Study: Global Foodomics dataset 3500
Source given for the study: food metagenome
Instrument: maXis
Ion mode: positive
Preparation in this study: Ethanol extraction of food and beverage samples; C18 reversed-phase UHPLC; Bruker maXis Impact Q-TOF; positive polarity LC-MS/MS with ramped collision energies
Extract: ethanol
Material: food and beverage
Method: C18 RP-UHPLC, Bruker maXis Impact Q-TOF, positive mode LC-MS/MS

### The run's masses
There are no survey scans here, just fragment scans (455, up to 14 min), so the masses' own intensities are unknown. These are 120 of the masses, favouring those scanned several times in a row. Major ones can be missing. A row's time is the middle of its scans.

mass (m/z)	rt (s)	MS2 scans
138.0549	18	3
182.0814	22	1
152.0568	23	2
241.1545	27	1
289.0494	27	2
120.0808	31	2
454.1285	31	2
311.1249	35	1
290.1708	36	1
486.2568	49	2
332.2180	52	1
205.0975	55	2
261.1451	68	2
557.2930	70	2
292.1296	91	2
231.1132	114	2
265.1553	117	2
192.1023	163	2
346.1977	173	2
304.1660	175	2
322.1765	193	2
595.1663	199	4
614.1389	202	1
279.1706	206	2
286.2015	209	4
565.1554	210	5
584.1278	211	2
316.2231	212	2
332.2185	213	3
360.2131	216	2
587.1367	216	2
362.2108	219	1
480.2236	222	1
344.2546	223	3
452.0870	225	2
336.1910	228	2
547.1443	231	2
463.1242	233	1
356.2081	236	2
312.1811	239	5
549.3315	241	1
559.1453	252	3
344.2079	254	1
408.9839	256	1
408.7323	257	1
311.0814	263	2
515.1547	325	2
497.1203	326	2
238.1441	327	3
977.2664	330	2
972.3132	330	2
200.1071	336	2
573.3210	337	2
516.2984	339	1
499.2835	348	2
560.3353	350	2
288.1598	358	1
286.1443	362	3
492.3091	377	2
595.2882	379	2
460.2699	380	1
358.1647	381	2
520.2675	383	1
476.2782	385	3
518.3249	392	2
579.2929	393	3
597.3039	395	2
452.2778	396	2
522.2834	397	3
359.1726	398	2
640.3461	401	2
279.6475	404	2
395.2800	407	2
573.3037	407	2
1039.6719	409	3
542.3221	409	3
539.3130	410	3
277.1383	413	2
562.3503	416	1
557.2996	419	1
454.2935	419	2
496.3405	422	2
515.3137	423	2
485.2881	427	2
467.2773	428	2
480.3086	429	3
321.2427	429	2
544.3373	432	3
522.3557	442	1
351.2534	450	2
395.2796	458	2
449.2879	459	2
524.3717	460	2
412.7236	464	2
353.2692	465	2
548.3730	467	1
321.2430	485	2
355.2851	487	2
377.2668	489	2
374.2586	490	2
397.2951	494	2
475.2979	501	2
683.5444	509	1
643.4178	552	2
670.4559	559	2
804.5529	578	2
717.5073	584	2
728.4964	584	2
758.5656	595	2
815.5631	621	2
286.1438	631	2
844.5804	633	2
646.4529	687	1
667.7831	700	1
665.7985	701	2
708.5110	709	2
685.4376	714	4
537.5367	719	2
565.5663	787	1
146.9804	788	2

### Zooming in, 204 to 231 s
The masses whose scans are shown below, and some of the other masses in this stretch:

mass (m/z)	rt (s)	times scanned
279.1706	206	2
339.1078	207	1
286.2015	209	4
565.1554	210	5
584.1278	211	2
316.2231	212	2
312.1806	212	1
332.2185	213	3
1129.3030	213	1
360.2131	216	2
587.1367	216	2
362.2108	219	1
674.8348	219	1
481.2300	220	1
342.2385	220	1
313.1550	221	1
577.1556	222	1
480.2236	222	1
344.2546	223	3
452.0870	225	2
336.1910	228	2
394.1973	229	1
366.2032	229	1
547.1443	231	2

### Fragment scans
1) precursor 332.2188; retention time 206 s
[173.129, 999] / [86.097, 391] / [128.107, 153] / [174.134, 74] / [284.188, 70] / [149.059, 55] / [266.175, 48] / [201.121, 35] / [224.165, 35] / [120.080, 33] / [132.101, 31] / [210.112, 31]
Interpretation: Likely formula C15H29N3O5 ([M+H]+, ion C15H30N3O5+). Likely class: Carboxylic acids and derivatives.
Chance of each structure for C15H29N3O5 [M+H]+:
  16% Ser-Ile-Ile, CCC(C)C(NC(=O)C(NC(=O)C(N)CO)C(C)CC)C(=O)O
  10% Ser-Ile-Leu, CCC(C)C(NC(=O)C(N)CO)C(=O)NC(CC(C)C)C(=O)O
  4% Ser-Leu-Leu, CC(C)CC(NC(=O)C(CC(C)C)NC(=O)C(N)CO)C(=O)O
  4% Ser-Leu-Ile, CCC(C)C(NC(=O)C(CC(C)C)NC(=O)C(N)CO)C(=O)O
  66% not listed
Peaks:
  173.129 C8H17N2O2+
  149.059 C9H9O2+
  128.107 C7H14NO+
  86.097 C5H12N+

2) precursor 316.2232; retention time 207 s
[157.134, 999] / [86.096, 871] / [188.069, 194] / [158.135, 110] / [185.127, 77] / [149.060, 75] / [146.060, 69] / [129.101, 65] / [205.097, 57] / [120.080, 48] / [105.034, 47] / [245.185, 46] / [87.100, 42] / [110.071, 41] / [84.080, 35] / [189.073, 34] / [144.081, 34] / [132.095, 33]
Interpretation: Likely formula C15H29N3O4 ([M+H]+, ion C15H30N3O4+).
Chance of each structure for C15H29N3O4 [M+H]+:
  13% Leu-Ala-Leu, CC(C)CC(N)C(=O)NC(C)C(=O)NC(CC(C)C)C(=O)O
  4% Leu-Ala-Ile, CCC(C)C(NC(=O)C(C)NC(=O)C(N)CC(C)C)C(=O)O
  4% Ile-Ala-Leu, CCC(C)C(N)C(=O)NC(C)C(=O)NC(CC(C)C)C(=O)O
  3% Ile-Ala-Ile, CCC(C)C(N)C(=O)NC(C)C(=O)NC(C(=O)O)C(C)CC
  76% not listed
Peaks:
  157.134 C8H17N2O+
  149.060 C9H9O2+
  146.060 C9H8NO+
  129.101 C6H13N2O+
  120.080 C8H10N+
  110.071 C5H8N3+
  105.034 C7H5O+
  86.096 C5H12N+

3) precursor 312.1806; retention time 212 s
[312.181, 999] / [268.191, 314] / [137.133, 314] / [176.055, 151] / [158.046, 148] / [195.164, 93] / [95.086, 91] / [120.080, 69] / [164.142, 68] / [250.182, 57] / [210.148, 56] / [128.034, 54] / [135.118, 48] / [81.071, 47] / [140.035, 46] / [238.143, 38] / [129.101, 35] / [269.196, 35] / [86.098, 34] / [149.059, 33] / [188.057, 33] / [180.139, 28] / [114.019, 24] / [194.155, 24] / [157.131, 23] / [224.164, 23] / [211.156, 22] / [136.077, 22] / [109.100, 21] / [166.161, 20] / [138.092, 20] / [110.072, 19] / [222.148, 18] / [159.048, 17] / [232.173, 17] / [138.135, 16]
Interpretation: Ion formula C16H26NO5+; adduct and structure open.
Peaks:
  312.181 C16H26NO5+ (precursor)
  268.191 C15H26NO3+ loss of CO2
  222.148 C13H20NO2+ loss of C3H6O3
  194.155 C12H20NO+
  180.139 C11H18NO+
  176.055 C6H10NO5+
  149.059 C9H9O2+
  140.035 C6H6NO3+
  138.092 C8H12NO+
  137.133 C10H17+
  135.118 C10H15+
  128.034 C5H6NO3+
  120.080 C8H10N+
  114.019 C4H4NO3+
  109.100 C8H13+
  95.086 C7H11+
  81.071 C6H9+

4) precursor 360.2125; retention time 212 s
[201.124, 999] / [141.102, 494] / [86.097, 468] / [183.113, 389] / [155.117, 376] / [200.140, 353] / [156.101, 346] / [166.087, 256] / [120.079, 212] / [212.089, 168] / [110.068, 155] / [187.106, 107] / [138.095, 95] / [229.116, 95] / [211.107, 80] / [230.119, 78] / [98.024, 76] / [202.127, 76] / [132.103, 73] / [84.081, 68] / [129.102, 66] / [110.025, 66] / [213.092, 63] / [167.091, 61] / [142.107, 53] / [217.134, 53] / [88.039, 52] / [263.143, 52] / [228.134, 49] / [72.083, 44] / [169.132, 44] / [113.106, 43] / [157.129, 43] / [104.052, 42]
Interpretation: Likely formula C16H29N3O6 ([M+H]+, ion C16H30N3O6+). This scan alone may not settle the call.
Peaks:
  228.134 C10H18N3O3+
  217.134 C13H17N2O+
  201.124 C9H17N2O3+
  200.140 C9H18N3O2+
  183.113 C9H15N2O2+
  156.101 C8H14NO2+
  155.117 C8H15N2O+
  141.102 C7H13N2O+
  129.102 C6H13N2O+
  98.024 C4H4NO2+
  88.039 C3H6NO2+
  86.097 C5H12N+
  84.081 C5H10N+

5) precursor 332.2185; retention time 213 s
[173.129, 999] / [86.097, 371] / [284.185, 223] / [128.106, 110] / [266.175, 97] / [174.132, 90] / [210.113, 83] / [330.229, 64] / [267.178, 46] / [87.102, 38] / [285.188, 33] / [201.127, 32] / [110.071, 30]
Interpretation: Likely formula C15H29N3O5 ([M+H]+, ion C15H30N3O5+). Likely class: Carboxylic acids and derivatives.
Chance of each structure for C15H29N3O5 [M+H]+:
  16% Ser-Ile-Ile, CCC(C)C(NC(=O)C(NC(=O)C(N)CO)C(C)CC)C(=O)O
  10% Ser-Ile-Leu, CCC(C)C(NC(=O)C(N)CO)C(=O)NC(CC(C)C)C(=O)O
  4% Ser-Leu-Leu, CC(C)CC(NC(=O)C(CC(C)C)NC(=O)C(N)CO)C(=O)O
  4% Ser-Leu-Ile, CCC(C)C(NC(=O)C(CC(C)C)NC(=O)C(N)CO)C(=O)O
  66% not listed
Peaks:
  173.129 C8H17N2O2+
  128.106 C7H14NO+
  86.097 C5H12N+

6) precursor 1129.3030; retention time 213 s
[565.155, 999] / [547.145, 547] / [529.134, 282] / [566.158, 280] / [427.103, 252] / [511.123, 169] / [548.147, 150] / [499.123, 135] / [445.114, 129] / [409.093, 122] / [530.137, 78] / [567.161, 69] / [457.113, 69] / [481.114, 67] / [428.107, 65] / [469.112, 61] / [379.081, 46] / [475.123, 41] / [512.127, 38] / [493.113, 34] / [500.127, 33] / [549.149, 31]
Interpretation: Ion formula C52H57O28+; adduct and structure open. This ion alone may not settle the call. Much of the strong signal is not assigned to this ion.

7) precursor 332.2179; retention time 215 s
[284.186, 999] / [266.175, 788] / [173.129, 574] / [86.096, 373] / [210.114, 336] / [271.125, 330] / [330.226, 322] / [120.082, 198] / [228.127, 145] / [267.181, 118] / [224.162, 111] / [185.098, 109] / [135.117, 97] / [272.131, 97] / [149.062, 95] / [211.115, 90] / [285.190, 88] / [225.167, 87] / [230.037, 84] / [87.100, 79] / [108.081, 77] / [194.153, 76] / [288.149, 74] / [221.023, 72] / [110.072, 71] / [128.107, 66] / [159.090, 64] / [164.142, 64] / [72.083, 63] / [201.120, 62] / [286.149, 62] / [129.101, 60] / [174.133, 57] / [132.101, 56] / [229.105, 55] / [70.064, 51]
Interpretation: Ion formula C15H30N3O5+; adduct and structure open. This scan alone may not settle the call.

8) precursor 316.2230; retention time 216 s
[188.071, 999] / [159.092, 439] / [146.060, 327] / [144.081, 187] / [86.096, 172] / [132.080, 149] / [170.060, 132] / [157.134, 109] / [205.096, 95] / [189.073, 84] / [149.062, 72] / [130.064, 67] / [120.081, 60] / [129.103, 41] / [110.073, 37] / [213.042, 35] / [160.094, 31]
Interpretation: Ion formula probably C15H30N3O4+.
Peaks:
  170.060 C11H8NO+
  159.092 C10H11N2+
  157.134 C8H17N2O+
  146.060 C9H8NO+
  144.081 C10H10N+
  132.080 C9H10N+
  129.103 C6H13N2O+
  120.081 C8H10N+
  86.096 C5H12N+

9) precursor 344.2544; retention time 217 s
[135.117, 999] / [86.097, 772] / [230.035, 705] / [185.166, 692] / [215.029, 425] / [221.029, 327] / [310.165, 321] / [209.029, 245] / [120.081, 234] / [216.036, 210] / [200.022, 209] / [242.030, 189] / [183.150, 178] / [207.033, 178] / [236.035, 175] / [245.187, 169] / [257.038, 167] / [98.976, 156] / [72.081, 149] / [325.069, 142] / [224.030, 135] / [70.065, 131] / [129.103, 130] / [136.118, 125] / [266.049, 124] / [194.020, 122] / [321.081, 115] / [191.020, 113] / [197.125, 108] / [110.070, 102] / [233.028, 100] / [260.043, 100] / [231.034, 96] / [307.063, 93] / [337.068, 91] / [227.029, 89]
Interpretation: Ion formula C17H34N3O4+; adduct and structure open. This scan alone may not settle the call. Much of the strong signal is not assigned to this ion.

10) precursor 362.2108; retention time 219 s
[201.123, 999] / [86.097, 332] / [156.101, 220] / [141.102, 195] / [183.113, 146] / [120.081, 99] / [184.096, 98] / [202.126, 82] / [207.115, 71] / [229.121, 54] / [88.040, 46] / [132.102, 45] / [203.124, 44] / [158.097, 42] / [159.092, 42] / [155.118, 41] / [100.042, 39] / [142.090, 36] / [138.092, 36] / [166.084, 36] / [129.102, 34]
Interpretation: Ion formula probably C16H30N3O6+. What was isolated is the M+2 isotope of that ion.

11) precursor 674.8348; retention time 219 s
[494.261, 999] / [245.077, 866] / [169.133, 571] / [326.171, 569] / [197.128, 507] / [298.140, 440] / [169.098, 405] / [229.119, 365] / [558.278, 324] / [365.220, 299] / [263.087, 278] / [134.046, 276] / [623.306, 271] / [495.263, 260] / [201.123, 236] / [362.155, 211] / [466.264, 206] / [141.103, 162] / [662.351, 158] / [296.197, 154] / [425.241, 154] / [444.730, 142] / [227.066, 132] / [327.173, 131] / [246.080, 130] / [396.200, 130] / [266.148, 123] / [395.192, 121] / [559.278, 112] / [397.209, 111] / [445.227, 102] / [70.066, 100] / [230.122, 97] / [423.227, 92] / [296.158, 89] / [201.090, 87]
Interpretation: Low-mass fragments fit 169.098 C8H13N2O2+, 141.103 C7H13N2O+.

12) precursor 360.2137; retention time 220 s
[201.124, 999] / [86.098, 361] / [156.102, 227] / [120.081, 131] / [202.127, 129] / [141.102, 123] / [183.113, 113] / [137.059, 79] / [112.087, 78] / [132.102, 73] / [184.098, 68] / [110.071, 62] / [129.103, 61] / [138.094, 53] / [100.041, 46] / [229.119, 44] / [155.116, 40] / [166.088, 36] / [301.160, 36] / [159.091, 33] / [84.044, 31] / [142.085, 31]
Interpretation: Likely formula C16H29N3O6 ([M+H]+, ion C16H30N3O6+). Likely class: Polypeptides.
Chance of each structure for C16H29N3O6 [M+H]+:
  11% Asp-Ile-Ile, CCC(C)C(NC(=O)C(NC(=O)C(N)CC(=O)O)C(C)CC)C(=O)O
  8% Asp-Leu-Ile, CCC(C)C(NC(=O)C(CC(C)C)NC(=O)C(N)CC(=O)O)C(=O)O
  7% Asp-Leu-Leu, CC(C)CC(NC(=O)C(CC(C)C)NC(=O)C(N)CC(=O)O)C(=O)O
  7% Asp-Ile-Leu, CCC(C)C(NC(=O)C(N)CC(=O)O)C(=O)NC(CC(C)C)C(=O)O
  67% not listed
Peaks:
  229.119 C10H17N2O4+
  201.124 C9H17N2O3+
  183.113 C9H15N2O2+
  156.102 C8H14NO2+
  141.102 C7H13N2O+
  132.102 C6H14NO2+
  129.103 C6H13N2O+
  120.081 C8H10N+
  112.087 C5H10N3+
  110.071 C5H8N3+

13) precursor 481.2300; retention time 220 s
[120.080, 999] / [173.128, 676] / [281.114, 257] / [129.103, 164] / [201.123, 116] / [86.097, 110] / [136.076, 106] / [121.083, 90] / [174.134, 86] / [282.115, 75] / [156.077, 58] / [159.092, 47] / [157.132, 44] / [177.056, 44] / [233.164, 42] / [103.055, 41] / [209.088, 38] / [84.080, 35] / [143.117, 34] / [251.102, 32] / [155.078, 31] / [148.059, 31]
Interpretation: Likely formula C22H32N4O8 ([M+H]+, ion C22H33N4O8+). Likely class: Polypeptides.
Chance of each structure for C22H32N4O8 [M+H]+:
  15% CC(C)CC(NC(=O)C(N)CO)C(=O)NC(Cc1ccccc1)C(=O)NC(CC(=O)O)C(=O)O (in silico)
  6% CCC(C)C(NC(=O)C(N)CO)C(=O)NC(Cc1ccccc1)C(=O)NC(CC(=O)O)C(=O)O (in silico)
  79% not listed
Peaks:
  281.114 C13H17N2O5+
  201.123 C9H17N2O3+
  173.128 C8H17N2O2+
  159.092 C10H11N2+
  156.077 C6H10N3O2+
  136.076 C8H10NO+
  129.103 C6H13N2O+
  120.080 C8H10N+
  103.055 C8H7+
  86.097 C5H12N+

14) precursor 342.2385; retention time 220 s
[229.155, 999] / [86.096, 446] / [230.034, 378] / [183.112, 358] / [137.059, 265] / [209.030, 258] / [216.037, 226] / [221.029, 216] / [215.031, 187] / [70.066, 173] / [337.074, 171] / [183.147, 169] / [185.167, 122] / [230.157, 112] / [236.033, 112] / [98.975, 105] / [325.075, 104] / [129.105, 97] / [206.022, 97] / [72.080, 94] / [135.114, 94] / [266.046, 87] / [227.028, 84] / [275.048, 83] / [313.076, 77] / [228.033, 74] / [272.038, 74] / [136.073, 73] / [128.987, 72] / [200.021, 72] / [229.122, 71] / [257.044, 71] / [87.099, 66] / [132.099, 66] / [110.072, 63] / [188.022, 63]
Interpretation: Likely formula C17H31N3O4 ([M+H]+, ion C17H32N3O4+). Likely class: Carboxylic acids and derivatives.
Chance of each structure for C17H31N3O4 [M+H]+:
  24% diprotin A, CCC(C)C(N)C(=O)N1CCCC1C(=O)NC(C(=O)O)C(C)CC
  6% Leu-Pro-Ile, CCC(C)C(NC(=O)C1CCCN1C(=O)C(N)CC(C)C)C(=O)O
  6% Ile-Pro-Leu, CCC(C)C(N)C(=O)N1CCCC1C(=O)NC(CC(C)C)C(=O)O
  3% CCC(C)C(N)C(=O)N1CCCC1C(=O)NC(C(=O)OC)C(C)C (in silico)
  61% not listed
Peaks:
  229.155 C11H21N2O3+
  183.112 C9H15N2O2+
  137.059 C8H9O2+
  110.072 C5H8N3+
  86.096 C5H12N+
  72.080 C4H10N+
  70.066 C4H8N+

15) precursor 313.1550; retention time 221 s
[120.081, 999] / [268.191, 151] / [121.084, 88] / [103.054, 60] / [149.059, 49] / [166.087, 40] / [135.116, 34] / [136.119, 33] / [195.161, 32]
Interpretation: [M+H]+ of C18H20N2O3: Phe-Phe, NC(Cc1ccccc1)C(=O)NC(Cc1ccccc1)C(=O)O, or an isomer much like it. Likely class: Carboxylic acids and derivatives.
Peaks:
  149.059 C9H9O2+
  120.081 C8H10N+
  103.054 C8H7+

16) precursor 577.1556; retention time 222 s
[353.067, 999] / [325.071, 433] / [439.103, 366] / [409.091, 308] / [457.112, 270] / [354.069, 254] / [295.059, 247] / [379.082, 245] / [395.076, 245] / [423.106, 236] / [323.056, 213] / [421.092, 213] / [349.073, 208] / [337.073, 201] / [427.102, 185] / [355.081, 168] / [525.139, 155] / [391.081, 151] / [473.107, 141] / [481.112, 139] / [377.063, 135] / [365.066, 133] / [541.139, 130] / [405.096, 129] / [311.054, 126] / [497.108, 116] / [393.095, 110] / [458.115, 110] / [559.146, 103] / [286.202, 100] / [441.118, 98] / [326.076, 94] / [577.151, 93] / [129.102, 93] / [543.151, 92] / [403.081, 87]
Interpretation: Ion formula C27H29O14+; adduct and structure open.
Chance of each structure for C27H30O15 [M+H-H2O]+:
  20% Vicenin 2, O=c1cc(-c2ccc(O)cc2)oc2c(C3OC(CO)C(O)C(O)C3O)c(O)c(C3OC(CO)C(O)C(O)C3O)c(O)c12
  6% O=c1c(-c2ccc(O)cc2)coc2c(C3OC(CO)C(O)C(O)C3O)c(O)c(C3OC(CO)C(O)C(O)C3O)c(O)c12
  74% not listed
Peaks:
  577.151 C27H29O14+ (precursor)
  559.146 C27H27O13+ loss of H2O
  497.108 C25H21O11+
  481.112 C25H21O10+
  473.107 C23H21O11+
  457.112 C23H21O10+
  441.118 C23H21O9+
  439.103 C23H19O9+
  427.102 C22H19O9+
  423.106 C23H19O8+
  409.091 C22H17O8+
  395.076 C21H15O8+
  379.082 C21H15O7+
  365.066 C20H13O7+
  355.081 C19H15O7+
  353.067 C19H13O7+
  325.071 C18H13O6+
  323.056 C18H11O6+
  311.054 C17H11O6+

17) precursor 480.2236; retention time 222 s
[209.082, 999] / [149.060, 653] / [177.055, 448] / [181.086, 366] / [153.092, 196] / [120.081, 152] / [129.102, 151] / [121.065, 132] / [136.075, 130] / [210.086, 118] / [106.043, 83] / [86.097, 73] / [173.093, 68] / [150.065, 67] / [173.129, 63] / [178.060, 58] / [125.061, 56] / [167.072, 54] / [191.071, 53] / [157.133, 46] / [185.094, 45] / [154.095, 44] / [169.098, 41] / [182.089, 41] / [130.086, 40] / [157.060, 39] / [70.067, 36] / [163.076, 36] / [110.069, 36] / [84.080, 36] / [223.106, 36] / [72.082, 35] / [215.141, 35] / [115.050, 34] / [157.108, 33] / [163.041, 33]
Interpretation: Likely formula C24H30O9 ([M+NH4]+, ion C24H34NO9+).
Peaks:
  209.082 C11H13O4+
  191.071 C11H11O3+
  181.086 C10H13O3+
  177.055 C10H9O3+
  153.092 C9H13O2+
  149.060 C9H9O2+
  125.061 C7H9O2+
  121.065 C8H9O+

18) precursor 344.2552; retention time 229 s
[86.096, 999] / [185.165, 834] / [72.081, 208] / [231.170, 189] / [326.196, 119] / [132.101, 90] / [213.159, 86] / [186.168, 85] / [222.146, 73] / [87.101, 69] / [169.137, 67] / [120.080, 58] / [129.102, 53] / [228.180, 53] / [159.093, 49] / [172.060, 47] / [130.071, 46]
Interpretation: Likely formula C17H33N3O4 ([M+H]+, ion C17H34N3O4+). Likely class: Polypeptides.
Chance of each structure for C17H33N3O4 [M+H]+:
  6% Val-Ile-Ile, CCC(C)C(NC(=O)C(NC(=O)C(N)C(C)C)C(C)CC)C(=O)O
  4% Val-Ile-Leu, CCC(C)C(NC(=O)C(N)C(C)C)C(=O)NC(CC(C)C)C(=O)O
  3% Val-Leu-Ile, CCC(C)C(NC(=O)C(CC(C)C)NC(=O)C(N)C(C)C)C(=O)O
  87% not listed
Peaks:
  231.170 C11H23N2O3+
  222.146 C8H20N3O4+
  213.159 C11H21N2O2+
  185.165 C10H21N2O+
  172.060 C7H10NO4+
  132.101 C6H14NO2+
  129.102 C6H13N2O+
  86.096 C5H12N+
  72.081 C4H10N+

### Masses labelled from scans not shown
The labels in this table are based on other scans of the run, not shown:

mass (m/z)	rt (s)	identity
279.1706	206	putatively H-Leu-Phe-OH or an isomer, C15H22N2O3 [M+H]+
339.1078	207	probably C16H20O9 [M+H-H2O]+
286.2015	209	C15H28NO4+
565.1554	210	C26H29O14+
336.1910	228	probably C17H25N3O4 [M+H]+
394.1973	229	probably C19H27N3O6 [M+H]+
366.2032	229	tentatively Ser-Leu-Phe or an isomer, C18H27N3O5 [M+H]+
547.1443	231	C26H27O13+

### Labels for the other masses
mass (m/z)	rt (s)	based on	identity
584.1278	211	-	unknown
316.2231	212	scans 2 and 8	probably C15H29N3O4 [M+H]+
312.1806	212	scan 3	C16H26NO5+
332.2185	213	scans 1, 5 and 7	probably C15H29N3O5 [M+H]+
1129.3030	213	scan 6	probably C52H57O28+ (the spectrum may be mixed)
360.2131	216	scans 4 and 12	probably C16H29N3O6 [M+H]+
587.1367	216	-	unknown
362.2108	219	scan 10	perhaps an isotope peak of C16H30N3O6+
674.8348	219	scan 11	unknown
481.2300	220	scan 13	probably C22H32N4O8 [M+H]+
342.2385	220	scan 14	probably C17H31N3O4 [M+H]+
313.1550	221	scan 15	Phe-Phe or an isomer, C18H20N2O3 [M+H]+
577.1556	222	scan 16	C27H29O14+
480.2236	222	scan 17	probably C24H30O9 [M+NH4]+
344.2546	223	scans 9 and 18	probably C17H33N3O4 [M+H]+
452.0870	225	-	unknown